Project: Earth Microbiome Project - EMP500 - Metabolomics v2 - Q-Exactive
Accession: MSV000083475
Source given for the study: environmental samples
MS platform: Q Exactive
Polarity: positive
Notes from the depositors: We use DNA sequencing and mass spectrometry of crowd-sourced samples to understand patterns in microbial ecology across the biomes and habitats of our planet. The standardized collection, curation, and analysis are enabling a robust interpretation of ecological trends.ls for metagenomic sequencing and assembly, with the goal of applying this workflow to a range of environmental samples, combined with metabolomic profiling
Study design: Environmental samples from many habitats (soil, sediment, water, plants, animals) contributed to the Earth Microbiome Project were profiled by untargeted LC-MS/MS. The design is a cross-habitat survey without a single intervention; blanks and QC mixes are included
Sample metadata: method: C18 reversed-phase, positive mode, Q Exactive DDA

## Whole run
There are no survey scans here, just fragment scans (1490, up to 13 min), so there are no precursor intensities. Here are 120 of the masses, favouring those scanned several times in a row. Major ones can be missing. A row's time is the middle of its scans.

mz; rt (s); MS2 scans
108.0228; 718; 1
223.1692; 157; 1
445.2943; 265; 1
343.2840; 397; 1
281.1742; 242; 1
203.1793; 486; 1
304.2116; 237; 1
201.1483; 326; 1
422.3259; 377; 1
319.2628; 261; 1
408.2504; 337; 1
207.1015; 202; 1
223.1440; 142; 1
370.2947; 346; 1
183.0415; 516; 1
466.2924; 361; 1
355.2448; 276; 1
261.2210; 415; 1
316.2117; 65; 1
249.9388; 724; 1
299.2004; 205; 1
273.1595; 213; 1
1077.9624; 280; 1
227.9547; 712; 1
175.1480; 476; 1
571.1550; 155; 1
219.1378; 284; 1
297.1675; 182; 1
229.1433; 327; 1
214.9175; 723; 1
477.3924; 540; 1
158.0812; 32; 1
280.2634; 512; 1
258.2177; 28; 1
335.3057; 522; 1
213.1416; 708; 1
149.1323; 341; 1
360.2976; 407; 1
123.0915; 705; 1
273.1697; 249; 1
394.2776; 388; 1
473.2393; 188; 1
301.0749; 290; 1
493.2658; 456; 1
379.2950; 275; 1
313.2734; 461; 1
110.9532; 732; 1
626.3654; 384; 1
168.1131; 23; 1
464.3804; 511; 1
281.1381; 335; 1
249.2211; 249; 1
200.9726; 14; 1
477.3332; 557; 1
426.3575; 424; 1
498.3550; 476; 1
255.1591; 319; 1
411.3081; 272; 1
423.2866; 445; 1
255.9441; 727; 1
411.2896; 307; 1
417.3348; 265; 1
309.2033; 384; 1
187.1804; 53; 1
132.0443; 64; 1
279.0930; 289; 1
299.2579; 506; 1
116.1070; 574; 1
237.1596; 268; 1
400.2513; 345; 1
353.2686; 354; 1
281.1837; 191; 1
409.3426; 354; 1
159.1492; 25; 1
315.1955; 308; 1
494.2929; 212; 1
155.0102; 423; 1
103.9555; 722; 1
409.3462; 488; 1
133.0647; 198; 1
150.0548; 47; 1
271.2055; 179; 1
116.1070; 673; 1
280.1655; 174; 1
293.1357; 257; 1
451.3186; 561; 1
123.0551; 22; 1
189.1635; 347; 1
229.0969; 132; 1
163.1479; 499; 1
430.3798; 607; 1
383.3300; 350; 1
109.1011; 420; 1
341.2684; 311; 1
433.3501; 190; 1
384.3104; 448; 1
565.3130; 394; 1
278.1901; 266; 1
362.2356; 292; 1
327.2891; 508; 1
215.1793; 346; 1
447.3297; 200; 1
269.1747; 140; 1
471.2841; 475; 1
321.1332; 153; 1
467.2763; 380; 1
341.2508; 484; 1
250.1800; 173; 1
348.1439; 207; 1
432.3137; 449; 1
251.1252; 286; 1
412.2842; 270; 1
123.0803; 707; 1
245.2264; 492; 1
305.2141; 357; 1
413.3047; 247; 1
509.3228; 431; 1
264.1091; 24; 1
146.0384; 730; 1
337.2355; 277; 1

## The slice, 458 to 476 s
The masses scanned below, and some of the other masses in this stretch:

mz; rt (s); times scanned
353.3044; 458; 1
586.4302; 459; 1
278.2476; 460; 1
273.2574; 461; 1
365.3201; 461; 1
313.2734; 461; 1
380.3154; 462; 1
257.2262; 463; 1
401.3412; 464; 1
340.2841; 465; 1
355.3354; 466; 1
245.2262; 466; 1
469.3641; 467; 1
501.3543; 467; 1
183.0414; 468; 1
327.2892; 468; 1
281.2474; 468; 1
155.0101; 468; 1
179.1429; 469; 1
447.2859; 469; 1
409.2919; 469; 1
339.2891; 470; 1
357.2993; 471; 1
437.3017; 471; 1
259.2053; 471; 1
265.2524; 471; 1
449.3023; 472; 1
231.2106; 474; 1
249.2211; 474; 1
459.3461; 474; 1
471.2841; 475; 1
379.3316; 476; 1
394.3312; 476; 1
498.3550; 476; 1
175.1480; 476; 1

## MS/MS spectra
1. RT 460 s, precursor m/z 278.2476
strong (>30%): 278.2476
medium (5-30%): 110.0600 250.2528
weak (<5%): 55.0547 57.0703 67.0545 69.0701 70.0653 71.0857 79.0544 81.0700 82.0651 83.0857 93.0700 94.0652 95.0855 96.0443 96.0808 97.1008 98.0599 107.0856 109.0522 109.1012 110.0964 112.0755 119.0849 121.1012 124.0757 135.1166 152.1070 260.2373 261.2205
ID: Composition C18H32NO+; not identified further. (p = 0.94).
Annotated peaks:
55.0547: C4H7+
57.0703: C4H9+
67.0545: C5H7+
69.0701: C5H9+
71.0857: C5H11+
79.0544: C6H7+ loss of C12H25NO
81.0700: C6H9+ loss of C12H23NO
82.0651: C5H8N+ loss of C13H24O
83.0857: C6H11+ loss of C12H21NO
93.0700: C7H9+ loss of C11H23NO
95.0855: C7H11+ loss of C11H21NO
96.0443: C5H6NO+ loss of C13H26
96.0808: C6H10N+ loss of C12H22O
98.0599: C5H8NO+ loss of C13H24
107.0856: C8H11+ loss of C10H21NO
109.1012: C8H13+ loss of C10H19NO
110.0600: C6H8NO+ loss of C12H24
112.0755: C6H10NO+ loss of C12H22
124.0757: C7H10NO+ loss of C11H22
135.1166: C10H15+ loss of C8H17NO
250.2528: C17H32N+ loss of CO
260.2373: C18H30N+ loss of H2O
278.2476: C18H32NO+ precursor

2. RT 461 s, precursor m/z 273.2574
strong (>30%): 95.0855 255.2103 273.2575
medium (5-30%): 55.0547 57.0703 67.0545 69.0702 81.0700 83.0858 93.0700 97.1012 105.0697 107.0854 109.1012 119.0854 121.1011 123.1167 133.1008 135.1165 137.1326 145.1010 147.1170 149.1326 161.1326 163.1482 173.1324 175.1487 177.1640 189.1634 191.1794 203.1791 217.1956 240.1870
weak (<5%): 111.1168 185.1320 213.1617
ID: Composition C20H33+; not identified further. (p = 1.00).
Annotated peaks:
55.0547: C4H7+
57.0703: C4H9+
67.0545: C5H7+
69.0702: C5H9+
81.0700: C6H9+ loss of C14H24
83.0858: C6H11+ loss of C14H22
93.0700: C7H9+ loss of C13H24
95.0855: C7H11+ loss of C13H22
97.1012: C7H13+ loss of C13H20
105.0697: C8H9+ loss of C12H24
107.0854: C8H11+ loss of C12H22
109.1012: C8H13+ loss of C12H20
111.1168: C8H15+ loss of C12H18
119.0854: C9H11+ loss of C11H22
123.1167: C9H15+ loss of C11H18
133.1008: C10H13+ loss of C10H20
135.1165: C10H15+ loss of C10H18
137.1326: C10H17+ loss of C10H16
145.1010: C11H13+ loss of C9H20
147.1170: C11H15+ loss of C9H18
149.1326: C11H17+ loss of C9H16
161.1326: C12H17+ loss of C8H16
163.1482: C12H19+ loss of C8H14
173.1324: C13H17+ loss of C7H16
175.1487: C13H19+ loss of C7H14
177.1640: C13H21+ loss of C7H12
189.1634: C14H21+ loss of C6H12
191.1794: C14H23+ loss of C6H10
203.1791: C15H23+ loss of C5H10
217.1956: C16H25+ loss of C4H8
273.2575: C20H33+ precursor

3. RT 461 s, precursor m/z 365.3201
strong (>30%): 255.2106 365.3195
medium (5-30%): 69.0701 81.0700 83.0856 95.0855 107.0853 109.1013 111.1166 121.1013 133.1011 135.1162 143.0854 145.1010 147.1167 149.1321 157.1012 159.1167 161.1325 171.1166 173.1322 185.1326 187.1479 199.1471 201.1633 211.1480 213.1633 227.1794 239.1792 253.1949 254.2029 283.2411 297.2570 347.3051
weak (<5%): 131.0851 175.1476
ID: Tentative composition C27H41+. (p = 0.82).
Annotated peaks:
69.0701: C5H9+
81.0700: C6H9+
83.0856: C6H11+
95.0855: C7H11+
107.0853: C8H11+
109.1013: C8H13+
111.1166: C8H15+
131.0851: C10H11+
133.1011: C10H13+
135.1162: C10H15+
143.0854: C11H11+
145.1010: C11H13+
147.1167: C11H15+
149.1321: C11H17+
157.1012: C12H13+
159.1167: C12H15+
161.1325: C12H17+
171.1166: C13H15+ loss of C14H26
173.1322: C13H17+ loss of C14H24
175.1476: C13H19+ loss of C14H22
185.1326: C14H17+ loss of C13H24
187.1479: C14H19+ loss of C13H22
199.1471: C15H19+ loss of C12H22
201.1633: C15H21+ loss of C12H20
211.1480: C16H19+ loss of C11H22
213.1633: C16H21+ loss of C11H20
227.1794: C17H23+ loss of C10H18
239.1792: C18H23+ loss of C9H18
253.1949: C19H25+ loss of C8H16
254.2029: C19H26+•
255.2106: C19H27+ loss of C8H14
283.2411: C21H31+ loss of C6H10
297.2570: C22H33+ loss of C5H8
365.3195: C27H41+ precursor

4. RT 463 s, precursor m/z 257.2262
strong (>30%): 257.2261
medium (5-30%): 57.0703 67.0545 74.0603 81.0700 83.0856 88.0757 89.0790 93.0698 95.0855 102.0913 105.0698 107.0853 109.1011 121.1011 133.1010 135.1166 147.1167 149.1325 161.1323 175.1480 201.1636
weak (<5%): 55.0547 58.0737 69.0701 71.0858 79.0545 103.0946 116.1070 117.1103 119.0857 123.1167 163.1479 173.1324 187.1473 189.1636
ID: Composition C19H29+; not identified further. (p = 1.00).
Possible structures (probability):
Androstenol, CC12C=CCC1C1CCC3CC(O)CCC3(C)C1CC2 as [M+H-H2O]+: 0.21
Androstane-3,17-diol, CC12CCC3C(CCC4CC(O)CCC43C)C1CCC2O as [M+H-2H2O]+: 0.13
CC12CCCC=C1CCC1C2CCC2(C)C(O)CCC12 as [M+H-H2O]+: 0.08
CC12CCC3C(CCC4CCC(O)CC43C)C1CCC2O as [M+H-2H2O]+: 0.07
CC12CCCC1C1CCC3CC(O)CCC3(C)C1CC2O as [M+H-2H2O]+: 0.05
not listed: 0.46
Annotated peaks:
55.0547: C4H7+
57.0703: C4H9+
67.0545: C5H7+ loss of C14H22
69.0701: C5H9+ loss of C14H20
71.0858: C5H11+ loss of C14H18
79.0545: C6H7+ loss of C13H22
81.0700: C6H9+ loss of C13H20
83.0856: C6H11+ loss of C13H18
93.0698: C7H9+ loss of C12H20
95.0855: C7H11+ loss of C12H18
105.0698: C8H9+ loss of C11H20
107.0853: C8H11+ loss of C11H18
109.1011: C8H13+ loss of C11H16
119.0857: C9H11+ loss of C10H18
123.1167: C9H15+ loss of C10H14
133.1010: C10H13+ loss of C9H16
135.1166: C10H15+ loss of C9H14
147.1167: C11H15+ loss of C8H14
149.1325: C11H17+ loss of C8H12
161.1323: C12H17+ loss of C7H12
163.1479: C12H19+ loss of C7H10
173.1324: C13H17+ loss of C6H12
175.1480: C13H19+ loss of C6H10
187.1473: C14H19+ loss of C5H10
189.1636: C14H21+ loss of C5H8
201.1636: C15H21+ loss of C4H8
257.2261: C19H29+ precursor

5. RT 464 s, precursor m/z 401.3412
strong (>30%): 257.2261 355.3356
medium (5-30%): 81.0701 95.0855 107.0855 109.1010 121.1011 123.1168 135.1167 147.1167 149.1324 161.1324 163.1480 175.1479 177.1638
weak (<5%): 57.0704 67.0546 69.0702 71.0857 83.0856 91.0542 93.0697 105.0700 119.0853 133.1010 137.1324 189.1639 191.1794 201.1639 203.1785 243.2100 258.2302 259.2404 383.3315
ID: C27H45O2+; most likely C27H44O2 as [M+H]+. No structure assigned. (p = 0.81).
Possible structures for C27H44O2 [M+H]+ (probability):
CC(C=O)CCC1OC2CC3C4CCC5CCCCC5(C)C4CCC3(C)C2C1C: 0.17
Sapogenins, CC1CCC2(OC1)OC1CC3C4CCC5CCCCC5(C)C4CCC3(C)C1C2C: 0.14
CC(C)CCCC1C(=O)OC2CC3C4CCC5CCCCC5(C)C4CCC3(C)C21 (in silico): 0.05
CC(CO)CCC=C1CC2C(CC3C4CCC5CCCCC5(C)C4CCC23C)O1: 0.04
not listed: 0.60
Annotated peaks:
81.0701: C6H9+
93.0697: C7H9+
95.0855: C7H11+
107.0855: C8H11+
109.1010: C8H13+
123.1168: C9H15+
133.1010: C10H13+
135.1167: C10H15+
147.1167: C11H15+
149.1324: C11H17+
161.1324: C12H17+
163.1480: C12H19+
175.1479: C13H19+
177.1638: C13H21+
191.1794: C14H23+
257.2261: C19H29+ loss of C8H16O2
355.3356: C26H43+ loss of CH2O2
383.3315: C27H43O+ loss of H2O

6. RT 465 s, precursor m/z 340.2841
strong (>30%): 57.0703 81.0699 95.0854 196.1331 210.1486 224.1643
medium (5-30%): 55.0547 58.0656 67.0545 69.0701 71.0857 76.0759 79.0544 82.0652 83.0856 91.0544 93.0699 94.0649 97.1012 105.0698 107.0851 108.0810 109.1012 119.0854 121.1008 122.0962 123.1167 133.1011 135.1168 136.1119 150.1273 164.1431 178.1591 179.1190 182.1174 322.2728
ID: C20H38NO3+; most likely C20H37NO3 as [M+H]+. No structure assigned. (p = 0.71).
Annotated peaks:
55.0547: C4H7+
57.0703: C4H9+
58.0656: C3H8N+
67.0545: C5H7+
69.0701: C5H9+
71.0857: C5H11+
76.0759: C3H10NO+
79.0544: C6H7+
81.0699: C6H9+
82.0652: C5H8N+
83.0856: C6H11+
91.0544: C7H7+
93.0699: C7H9+
94.0649: C6H8N+
95.0854: C7H11+
97.1012: C7H13+
105.0698: C8H9+
107.0851: C8H11+
108.0810: C7H10N+
109.1012: C8H13+
119.0854: C9H11+
122.0962: C8H12N+
123.1167: C9H15+
133.1011: C10H13+
135.1168: C10H15+
136.1119: C9H14N+
150.1273: C10H16N+ loss of C10H22O3
164.1431: C11H18N+ loss of C9H20O3
178.1591: C12H20N+ loss of C8H18O3
182.1174: C10H16NO2+ loss of C10H22O
196.1331: C11H18NO2+ loss of C9H20O
210.1486: C12H20NO2+ loss of C8H18O
224.1643: C13H22NO2+ loss of C7H16O
322.2728: C20H36NO2+ loss of H2O

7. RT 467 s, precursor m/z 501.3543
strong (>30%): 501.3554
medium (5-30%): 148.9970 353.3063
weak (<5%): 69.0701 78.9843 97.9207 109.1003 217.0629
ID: Tentative composition C29H50NaO5+. Another ion of the same compound would help confirm this.

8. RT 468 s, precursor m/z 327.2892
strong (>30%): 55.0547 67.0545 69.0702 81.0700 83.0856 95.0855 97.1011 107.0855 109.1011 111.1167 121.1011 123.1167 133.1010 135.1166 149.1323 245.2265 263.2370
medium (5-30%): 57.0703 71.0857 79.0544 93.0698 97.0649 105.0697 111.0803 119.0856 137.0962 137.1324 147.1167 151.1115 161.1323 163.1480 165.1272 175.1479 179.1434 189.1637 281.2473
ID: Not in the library, but it fragments like FA 18:2 ethyl ester offset by +18.0106 = +H2O. That gives C20H39O3+. Probably water added: a hydrated form, or a less dehydrated ion of the same compound; the site is not known. Treat the relationship as a lead only.
Annotated peaks:
79.0544: C6H7+
81.0700: C6H9+
83.0856: C6H11+
93.0698: C7H9+
95.0855: C7H11+
97.0649: C6H9O+
97.1011: C7H13+
105.0697: C8H9+
107.0855: C8H11+
109.1011: C8H13+
111.0803: C7H11O+
111.1167: C8H15+
119.0856: C9H11+
123.1167: C9H15+
133.1010: C10H13+
135.1166: C10H15+
137.0962: C9H13O+
137.1324: C10H17+ loss of C10H22O3
147.1167: C11H15+
149.1323: C11H17+
151.1115: C10H15O+
161.1323: C12H17+
163.1480: C12H19+
165.1272: C11H17O+
175.1479: C13H19+
179.1434: C12H19O+
245.2265: C18H29+
263.2370: C18H31O+
281.2473: C18H33O2+ loss of C2H6O

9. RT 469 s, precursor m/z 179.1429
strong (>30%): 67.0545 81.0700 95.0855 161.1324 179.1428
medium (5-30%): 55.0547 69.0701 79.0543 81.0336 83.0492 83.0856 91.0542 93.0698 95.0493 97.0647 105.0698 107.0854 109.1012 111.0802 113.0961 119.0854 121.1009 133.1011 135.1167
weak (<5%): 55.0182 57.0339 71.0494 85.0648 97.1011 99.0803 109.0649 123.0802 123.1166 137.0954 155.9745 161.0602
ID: Composition C12H19O+; not identified further. (p = 1.00).
Annotated peaks:
55.0182: C3H3O+ loss of C9H16
55.0547: C4H7+ loss of C8H12O
57.0339: C3H5O+ loss of C9H14
67.0545: C5H7+ loss of C7H12O
69.0701: C5H9+ loss of C7H10O
79.0543: C6H7+ loss of C6H12O
81.0336: C5H5O+ loss of C7H14
81.0700: C6H9+ loss of C6H10O
83.0492: C5H7O+ loss of C7H12
83.0856: C6H11+ loss of C6H8O
85.0648: C5H9O+ loss of C7H10
91.0542: C7H7+ loss of C5H12O
93.0698: C7H9+ loss of C5H10O
95.0493: C6H7O+ loss of C6H12
95.0855: C7H11+ loss of C5H8O
97.0647: C6H9O+ loss of C6H10
97.1011: C7H13+ loss of C5H6O
99.0803: C6H11O+ loss of C6H8
105.0698: C8H9+ loss of C4H10O
107.0854: C8H11+ loss of C4H8O
109.0649: C7H9O+ loss of C5H10
109.1012: C8H13+ loss of C4H6O
111.0802: C7H11O+ loss of C5H8
113.0961: C7H13O+ loss of C5H6
119.0854: C9H11+ loss of C3H8O
123.0802: C8H11O+ loss of C4H8
123.1166: C9H15+ loss of C3H4O
133.1011: C10H13+ loss of C2H6O
135.1167: C10H15+ loss of C2H4O
161.1324: C12H17+ loss of H2O
179.1428: C12H19O+ precursor

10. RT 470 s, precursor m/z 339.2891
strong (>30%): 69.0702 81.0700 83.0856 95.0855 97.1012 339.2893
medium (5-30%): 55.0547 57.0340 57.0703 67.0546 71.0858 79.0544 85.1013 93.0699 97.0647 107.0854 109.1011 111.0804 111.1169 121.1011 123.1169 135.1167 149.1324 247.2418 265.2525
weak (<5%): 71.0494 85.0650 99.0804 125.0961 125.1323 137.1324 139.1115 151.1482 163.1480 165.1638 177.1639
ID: Composition C21H39O3+; not identified further. (p = 1.00). Class: Glycerolipids.
Annotated peaks:
55.0547: C4H7+
57.0340: C3H5O+
57.0703: C4H9+
67.0546: C5H7+
69.0702: C5H9+
71.0494: C4H7O+
71.0858: C5H11+
79.0544: C6H7+
81.0700: C6H9+
83.0856: C6H11+
85.0650: C5H9O+
85.1013: C6H13+
93.0699: C7H9+
95.0855: C7H11+
97.0647: C6H9O+
97.1012: C7H13+
107.0854: C8H11+
109.1011: C8H13+
111.0804: C7H11O+
111.1169: C8H15+
123.1169: C9H15+
125.0961: C8H13O+
135.1167: C10H15+
137.1324: C10H17+
139.1115: C9H15O+
149.1324: C11H17+ loss of C10H22O3
151.1482: C11H19+ loss of C10H20O3
163.1480: C12H19+ loss of C9H20O3
177.1639: C13H21+ loss of C8H18O3
247.2418: C18H31+ loss of C3H8O3
265.2525: C18H33O+ loss of C3H6O2
339.2893: C21H39O3+ precursor

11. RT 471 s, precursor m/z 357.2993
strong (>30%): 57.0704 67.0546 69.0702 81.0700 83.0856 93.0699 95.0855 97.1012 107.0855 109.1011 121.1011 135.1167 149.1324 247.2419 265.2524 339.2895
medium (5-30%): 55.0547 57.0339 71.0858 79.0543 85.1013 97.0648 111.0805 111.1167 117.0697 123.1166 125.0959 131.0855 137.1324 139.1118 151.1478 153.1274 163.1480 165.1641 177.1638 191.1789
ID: [M+H]+ of MG 18:1, C21H40O4; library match, given at the level the spectrum supports. Double-bond position and branching are not determined.
Annotated peaks:
55.0547: C4H7+
57.0339: C3H5O+
57.0704: C4H9+
67.0546: C5H7+
69.0702: C5H9+
71.0858: C5H11+
79.0543: C6H7+
81.0700: C6H9+
83.0856: C6H11+
85.1013: C6H13+
93.0699: C7H9+
95.0855: C7H11+
97.0648: C6H9O+
97.1012: C7H13+
107.0855: C8H11+
109.1011: C8H13+
111.0805: C7H11O+
111.1167: C8H15+
123.1166: C9H15+
125.0959: C8H13O+
135.1167: C10H15+
137.1324: C10H17+
139.1118: C9H15O+
149.1324: C11H17+
151.1478: C11H19+
153.1274: C10H17O+
163.1480: C12H19+
165.1641: C12H21+ loss of C9H20O4
177.1638: C13H21+
191.1789: C14H23+
247.2419: C18H31+
265.2524: C18H33O+ loss of C3H8O3
339.2895: C21H39O3+ loss of H2O

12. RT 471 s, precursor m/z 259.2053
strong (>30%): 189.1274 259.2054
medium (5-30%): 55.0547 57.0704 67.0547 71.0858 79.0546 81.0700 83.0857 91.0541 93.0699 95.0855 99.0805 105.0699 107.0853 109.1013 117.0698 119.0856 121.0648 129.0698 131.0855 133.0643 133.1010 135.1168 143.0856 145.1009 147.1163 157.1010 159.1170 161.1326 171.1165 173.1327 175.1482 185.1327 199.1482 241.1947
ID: Composition C18H27O+; not identified further. (p = 1.00). Class: Fatty Acyls.
Annotated peaks:
55.0547: C4H7+
57.0704: C4H9+
67.0547: C5H7+ loss of C13H20O
71.0858: C5H11+ loss of C13H16O
79.0546: C6H7+ loss of C12H20O
81.0700: C6H9+ loss of C12H18O
83.0857: C6H11+ loss of C12H16O
91.0541: C7H7+ loss of C11H20O
93.0699: C7H9+ loss of C11H18O
95.0855: C7H11+ loss of C11H16O
99.0805: C6H11O+ loss of C12H16
105.0699: C8H9+ loss of C10H18O
107.0853: C8H11+ loss of C10H16O
109.1013: C8H13+ loss of C10H14O
117.0698: C9H9+ loss of C9H18O
119.0856: C9H11+ loss of C9H16O
121.0648: C8H9O+ loss of C10H18
129.0698: C10H9+ loss of C8H18O
131.0855: C10H11+ loss of C8H16O
133.0643: C9H9O+ loss of C9H18
133.1010: C10H13+ loss of C8H14O
135.1168: C10H15+ loss of C8H12O
143.0856: C11H11+ loss of C7H16O
145.1009: C11H13+ loss of C7H14O
147.1163: C11H15+ loss of C7H12O
157.1010: C12H13+ loss of C6H14O
159.1170: C12H15+ loss of C6H12O
161.1326: C12H17+ loss of C6H10O
171.1165: C13H15+ loss of C5H12O
173.1327: C13H17+ loss of C5H10O
175.1482: C13H19+ loss of C5H8O
185.1327: C14H17+ loss of C4H10O
189.1274: C13H17O+ loss of C5H10
199.1482: C15H19+ loss of C3H8O
241.1947: C18H25+ loss of H2O
259.2054: C18H27O+ precursor

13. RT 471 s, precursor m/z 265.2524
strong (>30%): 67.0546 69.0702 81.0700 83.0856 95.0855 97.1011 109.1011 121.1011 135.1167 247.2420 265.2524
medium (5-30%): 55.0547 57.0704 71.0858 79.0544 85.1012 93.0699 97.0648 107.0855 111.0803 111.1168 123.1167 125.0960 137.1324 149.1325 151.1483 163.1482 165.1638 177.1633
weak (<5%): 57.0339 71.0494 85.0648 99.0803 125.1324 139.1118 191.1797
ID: Composition C18H33O+; not identified further. (p = 1.00). Class: Fatty Acyls.
Annotated peaks:
55.0547: C4H7+
57.0704: C4H9+
67.0546: C5H7+ loss of C13H26O
69.0702: C5H9+ loss of C13H24O
71.0494: C4H7O+ loss of C14H26
71.0858: C5H11+ loss of C13H22O
79.0544: C6H7+ loss of C12H26O
81.0700: C6H9+ loss of C12H24O
83.0856: C6H11+ loss of C12H22O
85.0648: C5H9O+ loss of C13H24
85.1012: C6H13+ loss of C12H20O
93.0699: C7H9+ loss of C11H24O
95.0855: C7H11+ loss of C11H22O
97.0648: C6H9O+ loss of C12H24
97.1011: C7H13+ loss of C11H20O
99.0803: C6H11O+ loss of C12H22
107.0855: C8H11+ loss of C10H22O
109.1011: C8H13+ loss of C10H20O
111.0803: C7H11O+ loss of C11H22
111.1168: C8H15+ loss of C10H18O
123.1167: C9H15+ loss of C9H18O
125.0960: C8H13O+ loss of C10H20
125.1324: C9H17+ loss of C9H16O
135.1167: C10H15+ loss of C8H18O
137.1324: C10H17+ loss of C8H16O
139.1118: C9H15O+ loss of C9H18
149.1325: C11H17+ loss of C7H16O
151.1483: C11H19+ loss of C7H14O
163.1482: C12H19+ loss of C6H14O
165.1638: C12H21+ loss of C6H12O
177.1633: C13H21+ loss of C5H12O
191.1797: C14H23+ loss of C4H10O
247.2420: C18H31+ loss of H2O
265.2524: C18H33O+ precursor

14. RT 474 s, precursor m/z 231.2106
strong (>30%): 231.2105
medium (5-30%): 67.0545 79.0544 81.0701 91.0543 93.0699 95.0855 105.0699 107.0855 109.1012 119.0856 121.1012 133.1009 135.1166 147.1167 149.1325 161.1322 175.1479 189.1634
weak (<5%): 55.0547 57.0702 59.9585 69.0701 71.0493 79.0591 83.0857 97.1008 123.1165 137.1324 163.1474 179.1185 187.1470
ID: Composition C17H27+; not identified further. (p = 1.00).
Annotated peaks:
55.0547: C4H7+ loss of C13H20
57.0702: C4H9+ loss of C13H18
67.0545: C5H7+ loss of C12H20
69.0701: C5H9+ loss of C12H18
79.0544: C6H7+ loss of C11H20
81.0701: C6H9+ loss of C11H18
83.0857: C6H11+ loss of C11H16
91.0543: C7H7+ loss of C10H20
93.0699: C7H9+ loss of C10H18
95.0855: C7H11+ loss of C10H16
97.1008: C7H13+ loss of C10H14
105.0699: C8H9+ loss of C9H18
107.0855: C8H11+ loss of C9H16
109.1012: C8H13+ loss of C9H14
119.0856: C9H11+ loss of C8H16
123.1165: C9H15+ loss of C8H12
133.1009: C10H13+ loss of C7H14
135.1166: C10H15+ loss of C7H12
137.1324: C10H17+ loss of C7H10
147.1167: C11H15+ loss of C6H12
149.1325: C11H17+ loss of C6H10
161.1322: C12H17+ loss of C5H10
163.1474: C12H19+ loss of C5H8
175.1479: C13H19+ loss of C4H8
187.1470: C14H19+ loss of C3H8
189.1634: C14H21+ loss of C3H6
231.2105: C17H27+ precursor

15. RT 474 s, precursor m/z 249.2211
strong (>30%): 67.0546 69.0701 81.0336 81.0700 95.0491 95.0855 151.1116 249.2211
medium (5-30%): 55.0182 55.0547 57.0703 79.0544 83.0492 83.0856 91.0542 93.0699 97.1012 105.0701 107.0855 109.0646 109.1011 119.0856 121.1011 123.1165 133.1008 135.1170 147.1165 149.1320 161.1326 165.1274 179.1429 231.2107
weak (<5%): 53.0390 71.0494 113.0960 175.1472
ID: Composition C17H29O+; not identified further. (p = 1.00).
Annotated peaks:
53.0390: C4H5+ loss of C13H24O
55.0182: C3H3O+ loss of C14H26
55.0547: C4H7+ loss of C13H22O
57.0703: C4H9+ loss of C13H20O
67.0546: C5H7+ loss of C12H22O
69.0701: C5H9+ loss of C12H20O
71.0494: C4H7O+ loss of C13H22
79.0544: C6H7+ loss of C11H22O
81.0336: C5H5O+ loss of C12H24
81.0700: C6H9+ loss of C11H20O
83.0492: C5H7O+ loss of C12H22
83.0856: C6H11+ loss of C11H18O
91.0542: C7H7+ loss of C10H22O
93.0699: C7H9+ loss of C10H20O
95.0491: C6H7O+ loss of C11H22
95.0855: C7H11+ loss of C10H18O
97.1012: C7H13+ loss of C10H16O
105.0701: C8H9+ loss of C9H20O
107.0855: C8H11+ loss of C9H18O
109.0646: C7H9O+ loss of C10H20
109.1011: C8H13+ loss of C9H16O
113.0960: C7H13O+ loss of C10H16
119.0856: C9H11+ loss of C8H18O
123.1165: C9H15+ loss of C8H14O
133.1008: C10H13+ loss of C7H16O
135.1170: C10H15+ loss of C7H14O
147.1165: C11H15+ loss of C6H14O
149.1320: C11H17+ loss of C6H12O
151.1116: C10H15O+ loss of C7H14
161.1326: C12H17+ loss of C5H12O
165.1274: C11H17O+ loss of C6H12
175.1472: C13H19+ loss of C4H10O
179.1429: C12H19O+ loss of C5H10
231.2107: C17H27+ loss of H2O
249.2211: C17H29O+ precursor

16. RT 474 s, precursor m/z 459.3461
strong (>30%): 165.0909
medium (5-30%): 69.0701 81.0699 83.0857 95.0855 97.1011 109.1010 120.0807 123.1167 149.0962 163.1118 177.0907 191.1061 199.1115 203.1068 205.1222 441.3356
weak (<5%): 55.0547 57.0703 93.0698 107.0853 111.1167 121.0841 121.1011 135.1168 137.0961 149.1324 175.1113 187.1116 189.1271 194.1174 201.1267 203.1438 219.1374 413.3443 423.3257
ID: Formula only (level 4): ion C29H47O4+; adduct uncertain.
Annotated peaks:
69.0701: C5H9+
81.0699: C6H9+
83.0857: C6H11+
95.0855: C7H11+
97.1011: C7H13+
109.1010: C8H13+
123.1167: C9H15+
149.0962: C10H13O+
163.1118: C11H15O+
165.0909: C10H13O2+
177.0907: C11H13O2+
191.1061: C12H15O2+
199.1115: C14H15O+
203.1068: C13H15O2+
205.1222: C13H17O2+
441.3356: C29H45O3+ loss of H2O

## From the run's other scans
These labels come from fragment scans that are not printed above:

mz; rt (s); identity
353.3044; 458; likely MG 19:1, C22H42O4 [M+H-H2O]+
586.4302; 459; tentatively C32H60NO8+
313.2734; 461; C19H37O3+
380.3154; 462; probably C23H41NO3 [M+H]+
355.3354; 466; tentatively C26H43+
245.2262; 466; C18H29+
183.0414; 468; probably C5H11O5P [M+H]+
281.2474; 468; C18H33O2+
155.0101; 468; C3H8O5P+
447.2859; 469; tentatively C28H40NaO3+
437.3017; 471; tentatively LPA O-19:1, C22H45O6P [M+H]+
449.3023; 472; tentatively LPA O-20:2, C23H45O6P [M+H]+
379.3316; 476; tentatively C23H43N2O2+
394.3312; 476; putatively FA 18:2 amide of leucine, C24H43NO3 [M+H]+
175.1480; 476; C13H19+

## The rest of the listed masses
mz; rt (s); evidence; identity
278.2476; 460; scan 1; C18H32NO+
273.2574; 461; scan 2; C20H33+
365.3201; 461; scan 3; tentatively C27H41+
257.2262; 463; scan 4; C19H29+
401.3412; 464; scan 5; probably C27H44O2 [M+H]+
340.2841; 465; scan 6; probably C20H37NO3 [M+H]+
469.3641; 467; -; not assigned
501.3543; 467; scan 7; tentatively C29H50NaO5+
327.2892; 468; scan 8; C20H39O3+
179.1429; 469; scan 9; C12H19O+
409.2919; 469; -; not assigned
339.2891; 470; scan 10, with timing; probably [M+H-H2O]+ of the molecule that gives 357.2993 (putatively MG 18:1)
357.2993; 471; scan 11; putatively MG 18:1, C21H40O4 [M+H]+
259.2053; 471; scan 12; C18H27O+
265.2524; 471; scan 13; C18H33O+
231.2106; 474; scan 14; C17H27+
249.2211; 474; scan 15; C17H29O+
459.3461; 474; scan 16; C29H47O4+
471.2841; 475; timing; probably [M+Na]+ of the molecule that gives 449.3023 (tentatively LPA O-20:2)
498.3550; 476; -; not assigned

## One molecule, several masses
- At 471 s, 2 masses probably come from one molecule, putatively MG 18:1 (C21H40O4): 357.2993 [M+H]+ and 339.2891 [M+H-H2O]+.
- At 472 s, 2 masses probably come from one molecule, tentatively LPA O-20:2 (C23H45O6P): 449.3023 [M+H]+ and 471.2841 [M+Na]+.